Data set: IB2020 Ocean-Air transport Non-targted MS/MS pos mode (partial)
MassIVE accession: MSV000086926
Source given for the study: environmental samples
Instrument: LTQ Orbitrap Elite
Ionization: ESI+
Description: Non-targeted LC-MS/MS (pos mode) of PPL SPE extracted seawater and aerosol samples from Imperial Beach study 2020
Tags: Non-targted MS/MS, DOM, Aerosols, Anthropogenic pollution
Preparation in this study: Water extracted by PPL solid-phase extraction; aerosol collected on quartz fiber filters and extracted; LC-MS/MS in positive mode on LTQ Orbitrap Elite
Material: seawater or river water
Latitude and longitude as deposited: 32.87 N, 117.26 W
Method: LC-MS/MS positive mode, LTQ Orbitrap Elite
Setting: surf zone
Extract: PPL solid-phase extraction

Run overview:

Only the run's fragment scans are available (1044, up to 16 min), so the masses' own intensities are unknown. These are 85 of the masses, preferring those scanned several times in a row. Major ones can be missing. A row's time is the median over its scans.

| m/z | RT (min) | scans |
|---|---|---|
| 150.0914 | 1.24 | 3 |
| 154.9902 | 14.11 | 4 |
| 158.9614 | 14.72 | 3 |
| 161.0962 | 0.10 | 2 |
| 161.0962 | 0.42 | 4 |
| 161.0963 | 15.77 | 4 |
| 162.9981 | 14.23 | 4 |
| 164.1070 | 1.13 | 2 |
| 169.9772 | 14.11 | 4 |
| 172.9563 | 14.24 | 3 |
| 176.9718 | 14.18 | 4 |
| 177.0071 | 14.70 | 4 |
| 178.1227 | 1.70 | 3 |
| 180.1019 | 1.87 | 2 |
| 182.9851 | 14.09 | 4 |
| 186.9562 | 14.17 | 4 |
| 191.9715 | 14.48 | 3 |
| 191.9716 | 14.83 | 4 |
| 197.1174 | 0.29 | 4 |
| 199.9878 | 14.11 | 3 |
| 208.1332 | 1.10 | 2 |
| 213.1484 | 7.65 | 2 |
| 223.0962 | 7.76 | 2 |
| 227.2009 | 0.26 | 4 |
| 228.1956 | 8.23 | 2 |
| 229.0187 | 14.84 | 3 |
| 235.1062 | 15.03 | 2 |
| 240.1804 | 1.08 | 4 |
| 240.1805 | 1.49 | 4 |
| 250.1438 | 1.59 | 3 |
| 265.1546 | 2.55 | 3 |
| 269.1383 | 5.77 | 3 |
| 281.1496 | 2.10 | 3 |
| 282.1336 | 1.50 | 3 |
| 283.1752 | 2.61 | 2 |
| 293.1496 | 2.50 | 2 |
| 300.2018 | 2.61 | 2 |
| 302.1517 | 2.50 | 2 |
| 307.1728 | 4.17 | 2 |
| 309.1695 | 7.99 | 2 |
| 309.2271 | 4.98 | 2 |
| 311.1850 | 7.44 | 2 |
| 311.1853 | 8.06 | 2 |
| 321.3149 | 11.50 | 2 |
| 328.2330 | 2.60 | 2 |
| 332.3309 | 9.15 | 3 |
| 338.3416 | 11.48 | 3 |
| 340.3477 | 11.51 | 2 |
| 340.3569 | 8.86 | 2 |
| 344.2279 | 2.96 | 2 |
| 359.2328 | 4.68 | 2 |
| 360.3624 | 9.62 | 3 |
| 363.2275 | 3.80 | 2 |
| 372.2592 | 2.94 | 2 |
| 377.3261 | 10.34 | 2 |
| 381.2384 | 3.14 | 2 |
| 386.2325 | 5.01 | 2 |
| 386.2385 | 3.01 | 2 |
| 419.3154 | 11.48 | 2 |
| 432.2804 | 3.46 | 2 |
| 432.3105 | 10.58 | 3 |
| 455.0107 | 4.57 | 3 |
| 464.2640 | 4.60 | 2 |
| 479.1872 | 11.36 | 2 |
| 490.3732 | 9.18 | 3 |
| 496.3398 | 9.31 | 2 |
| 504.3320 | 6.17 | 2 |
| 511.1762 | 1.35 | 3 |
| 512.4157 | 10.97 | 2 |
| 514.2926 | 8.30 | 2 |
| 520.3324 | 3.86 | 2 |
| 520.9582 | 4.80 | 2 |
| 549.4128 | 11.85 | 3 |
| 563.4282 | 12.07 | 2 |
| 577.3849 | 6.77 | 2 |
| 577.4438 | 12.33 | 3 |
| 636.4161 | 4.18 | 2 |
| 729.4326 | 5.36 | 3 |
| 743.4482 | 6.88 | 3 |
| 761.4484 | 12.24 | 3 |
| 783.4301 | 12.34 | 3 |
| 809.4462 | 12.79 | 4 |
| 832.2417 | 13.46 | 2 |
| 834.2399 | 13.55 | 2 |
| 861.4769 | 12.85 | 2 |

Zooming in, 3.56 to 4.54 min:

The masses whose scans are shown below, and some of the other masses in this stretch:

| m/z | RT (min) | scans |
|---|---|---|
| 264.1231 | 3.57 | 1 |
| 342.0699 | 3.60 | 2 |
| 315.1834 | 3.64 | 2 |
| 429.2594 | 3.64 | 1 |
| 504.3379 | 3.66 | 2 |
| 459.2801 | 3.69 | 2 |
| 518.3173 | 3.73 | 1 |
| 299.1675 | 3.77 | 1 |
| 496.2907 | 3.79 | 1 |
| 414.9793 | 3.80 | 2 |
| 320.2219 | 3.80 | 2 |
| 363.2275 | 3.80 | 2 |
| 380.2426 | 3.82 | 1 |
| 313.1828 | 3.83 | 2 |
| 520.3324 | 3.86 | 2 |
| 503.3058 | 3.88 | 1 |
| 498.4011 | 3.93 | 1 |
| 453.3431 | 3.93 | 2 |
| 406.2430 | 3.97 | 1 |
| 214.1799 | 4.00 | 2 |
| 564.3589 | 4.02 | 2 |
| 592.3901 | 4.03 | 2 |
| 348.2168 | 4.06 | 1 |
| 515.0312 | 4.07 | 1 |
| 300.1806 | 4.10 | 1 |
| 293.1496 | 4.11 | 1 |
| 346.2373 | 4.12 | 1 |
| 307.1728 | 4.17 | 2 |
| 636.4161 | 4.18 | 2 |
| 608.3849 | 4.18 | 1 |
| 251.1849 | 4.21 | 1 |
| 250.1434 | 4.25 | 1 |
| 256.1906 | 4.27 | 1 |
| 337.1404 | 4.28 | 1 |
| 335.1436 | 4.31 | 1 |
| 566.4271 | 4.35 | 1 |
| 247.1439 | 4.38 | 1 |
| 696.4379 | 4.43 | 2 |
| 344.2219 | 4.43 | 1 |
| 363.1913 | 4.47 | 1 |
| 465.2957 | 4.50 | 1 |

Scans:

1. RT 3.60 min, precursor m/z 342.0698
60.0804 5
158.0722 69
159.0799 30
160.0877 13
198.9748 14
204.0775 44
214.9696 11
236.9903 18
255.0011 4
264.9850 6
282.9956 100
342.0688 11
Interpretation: Best ion formula, uncertain: C15H21BrNO3+.
Assigned peaks:
- 60.0804 C3H10N+
- 158.0722 C11H10O+•
- 159.0799 C11H11O+
- 160.0877 C11H12O+•
- 198.9748 C8H8BrO+
- 204.0775 C12H12O3+•
- 214.9696 C8H8BrO2+
- 236.9903 C11H10BrO+
- 255.0011 C11H12BrO2+ loss of C4H9NO
- 264.9850 C12H10BrO2+
- 282.9956 C12H12BrO3+ loss of C3H9N
- 342.0688 C15H21BrNO3+ precursor

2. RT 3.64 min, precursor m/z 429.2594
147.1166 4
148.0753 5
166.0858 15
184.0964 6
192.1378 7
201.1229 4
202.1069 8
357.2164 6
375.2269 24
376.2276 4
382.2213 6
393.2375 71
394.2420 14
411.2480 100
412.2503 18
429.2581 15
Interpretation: C21H37N2O7+; most likely C21H36N2O7 as [M+H]+. No structure assigned.
Assigned peaks:
- 147.1166 C11H15+
- 148.0753 C9H10NO+
- 166.0858 C9H12NO2+
- 184.0964 C9H14NO3+
- 192.1378 C12H18NO+
- 201.1229 C9H17N2O3+
- 202.1069 C9H16NO4+
- 357.2164 C21H29N2O3+
- 375.2269 C21H31N2O4+ loss of 3 H2O
- 382.2213 C20H32NO6+ loss of CH5NO
- 393.2375 C21H33N2O5+ loss of 2 H2O
- 411.2480 C21H35N2O6+ loss of H2O
- 429.2581 C21H37N2O7+ precursor

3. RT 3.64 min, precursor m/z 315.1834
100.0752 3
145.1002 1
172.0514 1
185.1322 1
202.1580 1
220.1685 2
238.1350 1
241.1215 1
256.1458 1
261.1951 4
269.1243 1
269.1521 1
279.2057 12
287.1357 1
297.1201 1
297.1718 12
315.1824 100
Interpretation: Mass differences fit H2O to 297.1718, HCl to 279.2057. Fragments with one fitting formula: 100.0752 C5H10NO+. Ranked ion formulas (unconfirmed): C16H28ClN2O2+, score 0.19.

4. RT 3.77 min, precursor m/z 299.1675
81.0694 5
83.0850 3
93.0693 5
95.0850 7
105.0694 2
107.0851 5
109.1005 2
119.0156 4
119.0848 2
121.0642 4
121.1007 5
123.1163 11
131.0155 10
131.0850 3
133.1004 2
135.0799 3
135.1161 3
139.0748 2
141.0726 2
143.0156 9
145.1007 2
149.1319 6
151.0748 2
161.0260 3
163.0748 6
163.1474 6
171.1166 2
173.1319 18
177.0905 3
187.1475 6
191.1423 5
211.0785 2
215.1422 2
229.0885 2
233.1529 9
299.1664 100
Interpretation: Best ion formula, uncertain: C16H27O3S+.
Assigned peaks:
- 81.0694 C6H9+
- 83.0850 C6H11+
- 93.0693 C7H9+
- 95.0850 C7H11+
- 105.0694 C8H9+
- 107.0851 C8H11+
- 109.1005 C8H13+
- 119.0156 C4H7O2S+
- 119.0848 C9H11+
- 121.0642 C8H9O+
- 121.1007 C9H13+
- 123.1163 C9H15+
- 131.0155 C5H7O2S+
- 131.0850 C10H11+
- 133.1004 C10H13+
- 135.0799 C9H11O+
- 135.1161 C10H15+
- 139.0748 C8H11O2+
- 141.0726 C8H13S+
- 143.0156 C6H7O2S+
- 145.1007 C11H13+
- 149.1319 C11H17+
- 151.0748 C9H11O2+
- 161.0260 C6H9O3S+
- 163.0748 C10H11O2+
- 163.1474 C12H19+
- 171.1166 C13H15+
- 173.1319 C13H17+
- 177.0905 C11H13O2+
- 187.1475 C14H19+
- 191.1423 C13H19O+
- 211.0785 C11H15O2S+ loss of C5H12O
- 215.1422 C15H19O+
- 229.0885 C11H17O3S+ loss of C5H10
- 233.1529 C15H21O2+
- 299.1664 C16H27O3S+ precursor

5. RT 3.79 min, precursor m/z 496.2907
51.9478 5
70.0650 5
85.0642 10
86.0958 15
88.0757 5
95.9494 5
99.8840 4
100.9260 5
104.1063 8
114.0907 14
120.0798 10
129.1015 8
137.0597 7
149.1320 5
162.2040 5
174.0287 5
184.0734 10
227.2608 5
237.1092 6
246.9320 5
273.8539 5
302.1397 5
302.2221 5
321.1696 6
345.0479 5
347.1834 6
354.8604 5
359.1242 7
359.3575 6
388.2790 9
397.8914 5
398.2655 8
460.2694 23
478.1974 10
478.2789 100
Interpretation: C26H42NO8+; most likely C26H41NO8 as [M+H]+. No structure assigned. This scan alone may not settle the call.
Assigned peaks:
- 70.0650 C4H8N+
- 85.0642 C5H9O+
- 86.0958 C5H12N+
- 88.0757 C4H10NO+
- 104.1063 C5H14NO+
- 114.0907 C6H12NO+
- 120.0798 C8H10N+
- 137.0597 C8H9O2+
- 149.1320 C11H17+
- 347.1834 C20H27O5+
- 478.2789 C26H40NO7+ loss of H2O

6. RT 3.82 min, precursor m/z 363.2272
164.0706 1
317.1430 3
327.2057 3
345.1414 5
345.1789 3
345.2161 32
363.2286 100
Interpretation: Mass differences fit H2O to 345.2161. Ranked ion formulas (unconfirmed): C20H31N2O4+, score 0.89. The first would be C20H30N2O4 as [M+H]+. If C20H31N2O4+: assigned ions: 345.2161 C20H29N2O3+, 327.2057 C20H27N2O2+, 164.0706 C9H10NO2+.

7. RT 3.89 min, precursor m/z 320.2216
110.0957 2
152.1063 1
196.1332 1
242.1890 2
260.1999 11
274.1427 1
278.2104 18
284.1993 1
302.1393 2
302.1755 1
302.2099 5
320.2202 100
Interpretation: The ion is C19H30NO3+.
Assigned peaks:
- 110.0957 C7H12N+
- 152.1063 C9H14NO+
- 196.1332 C11H18NO2+
- 242.1890 C17H24N+ loss of C2H6O3
- 260.1999 C17H26NO+ loss of C2H4O2
- 278.2104 C17H28NO2+ loss of C2H2O
- 284.1993 C19H26NO+ loss of 2 H2O
- 302.2099 C19H28NO2+ loss of H2O
- 320.2202 C19H30NO3+ precursor

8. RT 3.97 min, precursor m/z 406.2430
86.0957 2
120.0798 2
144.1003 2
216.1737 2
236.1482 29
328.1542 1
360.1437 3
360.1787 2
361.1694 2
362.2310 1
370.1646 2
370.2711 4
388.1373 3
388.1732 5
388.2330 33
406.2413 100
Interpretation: Best ion formula, uncertain: C19H36NO8+.

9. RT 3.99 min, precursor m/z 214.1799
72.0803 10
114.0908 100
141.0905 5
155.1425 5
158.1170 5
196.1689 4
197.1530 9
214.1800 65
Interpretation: The ion is C12H24NO2+.
Assigned peaks:
- 72.0803 C4H10N+
- 114.0908 C6H12NO+
- 141.0905 C8H13O2+ loss of C4H11N
- 155.1425 C10H19O+ loss of C2H5NO
- 158.1170 C8H16NO2+ loss of C4H8
- 196.1689 C12H22NO+ loss of H2O
- 197.1530 C12H21O2+ loss of NH3
- 214.1800 C12H24NO2+ precursor

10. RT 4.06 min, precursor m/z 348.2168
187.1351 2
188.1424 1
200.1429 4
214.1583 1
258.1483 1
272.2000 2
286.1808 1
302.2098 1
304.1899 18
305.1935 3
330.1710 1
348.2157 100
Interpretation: C20H30NO4+; most likely C20H29NO4 as [M+H]+. No structure assigned.
Assigned peaks:
- 187.1351 C13H17N+•
- 188.1424 C13H18N+
- 200.1429 C14H18N+
- 214.1583 C15H20N+
- 258.1483 C16H20NO2+ loss of C4H10O2
- 272.2000 C18H26NO+ loss of C2H4O3
- 302.2098 C19H28NO2+ loss of CH2O2
- 304.1899 C18H26NO3+ loss of C2H4O
- 348.2157 C20H30NO4+ precursor

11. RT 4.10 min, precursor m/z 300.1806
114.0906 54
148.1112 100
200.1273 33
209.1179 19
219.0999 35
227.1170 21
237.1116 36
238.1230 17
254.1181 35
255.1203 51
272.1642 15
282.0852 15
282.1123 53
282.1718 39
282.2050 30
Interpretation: Best ion formula, uncertain: C15H26NO5+.

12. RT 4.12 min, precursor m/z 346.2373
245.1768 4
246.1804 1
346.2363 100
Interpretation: The ion is C21H32NO3+.
Assigned peaks:
- 245.1768 C16H23NO+•
- 346.2363 C21H32NO3+ precursor

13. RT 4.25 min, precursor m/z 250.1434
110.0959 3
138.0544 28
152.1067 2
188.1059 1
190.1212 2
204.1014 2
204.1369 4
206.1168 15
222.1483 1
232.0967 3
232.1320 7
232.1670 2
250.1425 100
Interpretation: The ion is C14H20NO3+.
Assigned peaks:
- 110.0959 C7H12N+
- 138.0544 C7H8NO2+
- 152.1067 C9H14NO+ loss of C5H6O2
- 188.1059 C12H14NO+ loss of C2H6O2
- 190.1212 C12H16NO+ loss of C2H4O2
- 204.1014 C12H14NO2+ loss of C2H6O
- 204.1369 C13H18NO+ loss of CH2O2
- 206.1168 C12H16NO2+ loss of C2H4O
- 222.1483 C13H20NO2+ loss of CO
- 232.1320 C14H18NO2+ loss of H2O
- 250.1425 C14H20NO3+ precursor

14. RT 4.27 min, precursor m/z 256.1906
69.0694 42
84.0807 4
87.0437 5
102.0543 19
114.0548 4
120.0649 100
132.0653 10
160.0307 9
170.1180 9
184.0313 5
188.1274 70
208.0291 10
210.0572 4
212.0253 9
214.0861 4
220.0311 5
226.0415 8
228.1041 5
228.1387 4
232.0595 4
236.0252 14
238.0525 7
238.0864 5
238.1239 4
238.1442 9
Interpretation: C14H26NO3+; most likely C14H25NO3 as [M+H]+. No structure assigned.
Assigned peaks:
- 69.0694 C5H9+
- 84.0807 C5H10N+
- 87.0437 C4H7O2+
- 102.0543 C4H8NO2+
- 114.0548 C5H8NO2+
- 120.0649 C4H10NO3+
- 132.0653 C5H10NO3+
- 188.1274 C9H18NO3+ loss of C5H8

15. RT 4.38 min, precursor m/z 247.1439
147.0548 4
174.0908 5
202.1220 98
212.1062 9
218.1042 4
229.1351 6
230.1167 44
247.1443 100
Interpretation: The ion is C14H19N2O2+.
Assigned peaks:
- 147.0548 C8H7N2O+
- 174.0908 C11H12NO+ loss of C3H7NO
- 202.1220 C13H16NO+ loss of CH3NO
- 212.1062 C14H14NO+ loss of H2O + NH3
- 230.1167 C14H16NO2+ loss of NH3
- 247.1443 C14H19N2O2+ precursor

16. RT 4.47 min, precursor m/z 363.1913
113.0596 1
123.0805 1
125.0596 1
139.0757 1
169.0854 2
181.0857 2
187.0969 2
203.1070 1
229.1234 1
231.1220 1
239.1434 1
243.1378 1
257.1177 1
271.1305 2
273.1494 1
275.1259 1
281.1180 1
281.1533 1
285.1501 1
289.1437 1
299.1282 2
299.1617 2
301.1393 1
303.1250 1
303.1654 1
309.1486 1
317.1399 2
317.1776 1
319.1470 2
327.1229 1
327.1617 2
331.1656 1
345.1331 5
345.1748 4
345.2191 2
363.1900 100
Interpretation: Fragments with one fitting formula: 169.0854 C9H13O3+, 125.0596 C7H9O2+, 113.0596 C6H9O2+.

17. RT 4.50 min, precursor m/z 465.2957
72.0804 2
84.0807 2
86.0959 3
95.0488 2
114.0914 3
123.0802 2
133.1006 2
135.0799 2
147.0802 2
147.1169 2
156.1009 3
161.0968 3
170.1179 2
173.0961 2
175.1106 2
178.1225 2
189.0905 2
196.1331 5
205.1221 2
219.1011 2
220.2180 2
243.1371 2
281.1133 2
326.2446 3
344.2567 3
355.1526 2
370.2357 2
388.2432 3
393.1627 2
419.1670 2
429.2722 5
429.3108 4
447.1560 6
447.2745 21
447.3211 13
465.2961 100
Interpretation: Mass differences fit 2 H2O to 429.2722. Fragments with one fitting formula: 156.1009 C8H14NO2+, 135.0799 C9H11O+, 133.1006 C10H13+, 123.0802 C8H11O+, 114.0914 C6H12NO+, 95.0488 C6H7O+, 86.0959 C5H12N+, 84.0807 C5H10N+, 72.0804 C4H10N+.

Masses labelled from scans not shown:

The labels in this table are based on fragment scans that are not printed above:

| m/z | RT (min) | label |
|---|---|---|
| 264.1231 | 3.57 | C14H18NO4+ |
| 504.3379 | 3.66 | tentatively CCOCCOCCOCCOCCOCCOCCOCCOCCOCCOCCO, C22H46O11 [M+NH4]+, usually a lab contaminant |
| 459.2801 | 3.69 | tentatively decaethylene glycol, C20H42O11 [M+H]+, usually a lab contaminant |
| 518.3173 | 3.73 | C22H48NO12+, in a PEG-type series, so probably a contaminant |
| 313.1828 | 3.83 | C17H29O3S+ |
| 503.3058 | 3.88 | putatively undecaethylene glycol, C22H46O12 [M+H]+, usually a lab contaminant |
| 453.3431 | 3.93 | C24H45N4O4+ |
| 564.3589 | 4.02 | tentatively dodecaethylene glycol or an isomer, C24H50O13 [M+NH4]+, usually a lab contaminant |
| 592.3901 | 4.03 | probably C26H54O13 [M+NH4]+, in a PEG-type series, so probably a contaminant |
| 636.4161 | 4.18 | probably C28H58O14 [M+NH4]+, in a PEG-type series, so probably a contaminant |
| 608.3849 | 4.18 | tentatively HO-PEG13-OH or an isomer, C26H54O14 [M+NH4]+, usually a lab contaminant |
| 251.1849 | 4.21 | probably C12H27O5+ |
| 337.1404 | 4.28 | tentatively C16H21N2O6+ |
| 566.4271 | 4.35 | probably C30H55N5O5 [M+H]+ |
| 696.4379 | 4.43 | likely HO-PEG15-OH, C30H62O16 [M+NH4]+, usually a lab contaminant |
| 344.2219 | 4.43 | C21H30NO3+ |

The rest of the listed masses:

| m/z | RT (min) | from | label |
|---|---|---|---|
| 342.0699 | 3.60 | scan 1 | tentatively C15H21BrNO3+ |
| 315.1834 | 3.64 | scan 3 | no label |
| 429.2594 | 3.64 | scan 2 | probably C21H36N2O7 [M+H]+ |
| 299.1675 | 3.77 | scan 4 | tentatively C16H27O3S+ |
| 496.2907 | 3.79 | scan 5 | probably C26H41NO8 [M+H]+ |
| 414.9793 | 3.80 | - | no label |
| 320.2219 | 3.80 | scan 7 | C19H30NO3+ |
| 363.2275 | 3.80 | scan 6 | no label |
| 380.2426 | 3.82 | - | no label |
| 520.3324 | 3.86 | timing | probably [M+NH4]+ of the molecule that gives 503.3058 (putatively undecaethylene glycol), usually a lab contaminant |
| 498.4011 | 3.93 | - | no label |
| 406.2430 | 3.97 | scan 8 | tentatively C19H36NO8+ |
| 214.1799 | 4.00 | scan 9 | C12H24NO2+ |
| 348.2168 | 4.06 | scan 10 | probably C20H29NO4 [M+H]+ |
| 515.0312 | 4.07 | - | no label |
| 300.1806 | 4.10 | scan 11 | tentatively C15H26NO5+ |
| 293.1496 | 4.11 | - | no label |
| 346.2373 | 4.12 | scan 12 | C21H32NO3+ |
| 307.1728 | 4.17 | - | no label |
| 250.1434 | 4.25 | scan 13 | C14H20NO3+ |
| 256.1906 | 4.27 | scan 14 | probably C14H25NO3 [M+H]+ |
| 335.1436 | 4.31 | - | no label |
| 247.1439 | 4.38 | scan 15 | C14H19N2O2+ |
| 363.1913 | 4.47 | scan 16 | no label |
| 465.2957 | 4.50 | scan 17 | no label |

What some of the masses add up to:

- At 3.88 min, 2 masses probably come from one molecule, putatively undecaethylene glycol (C22H46O12), usually a lab contaminant: 503.3058 [M+H]+ and 520.3324 [M+NH4]+.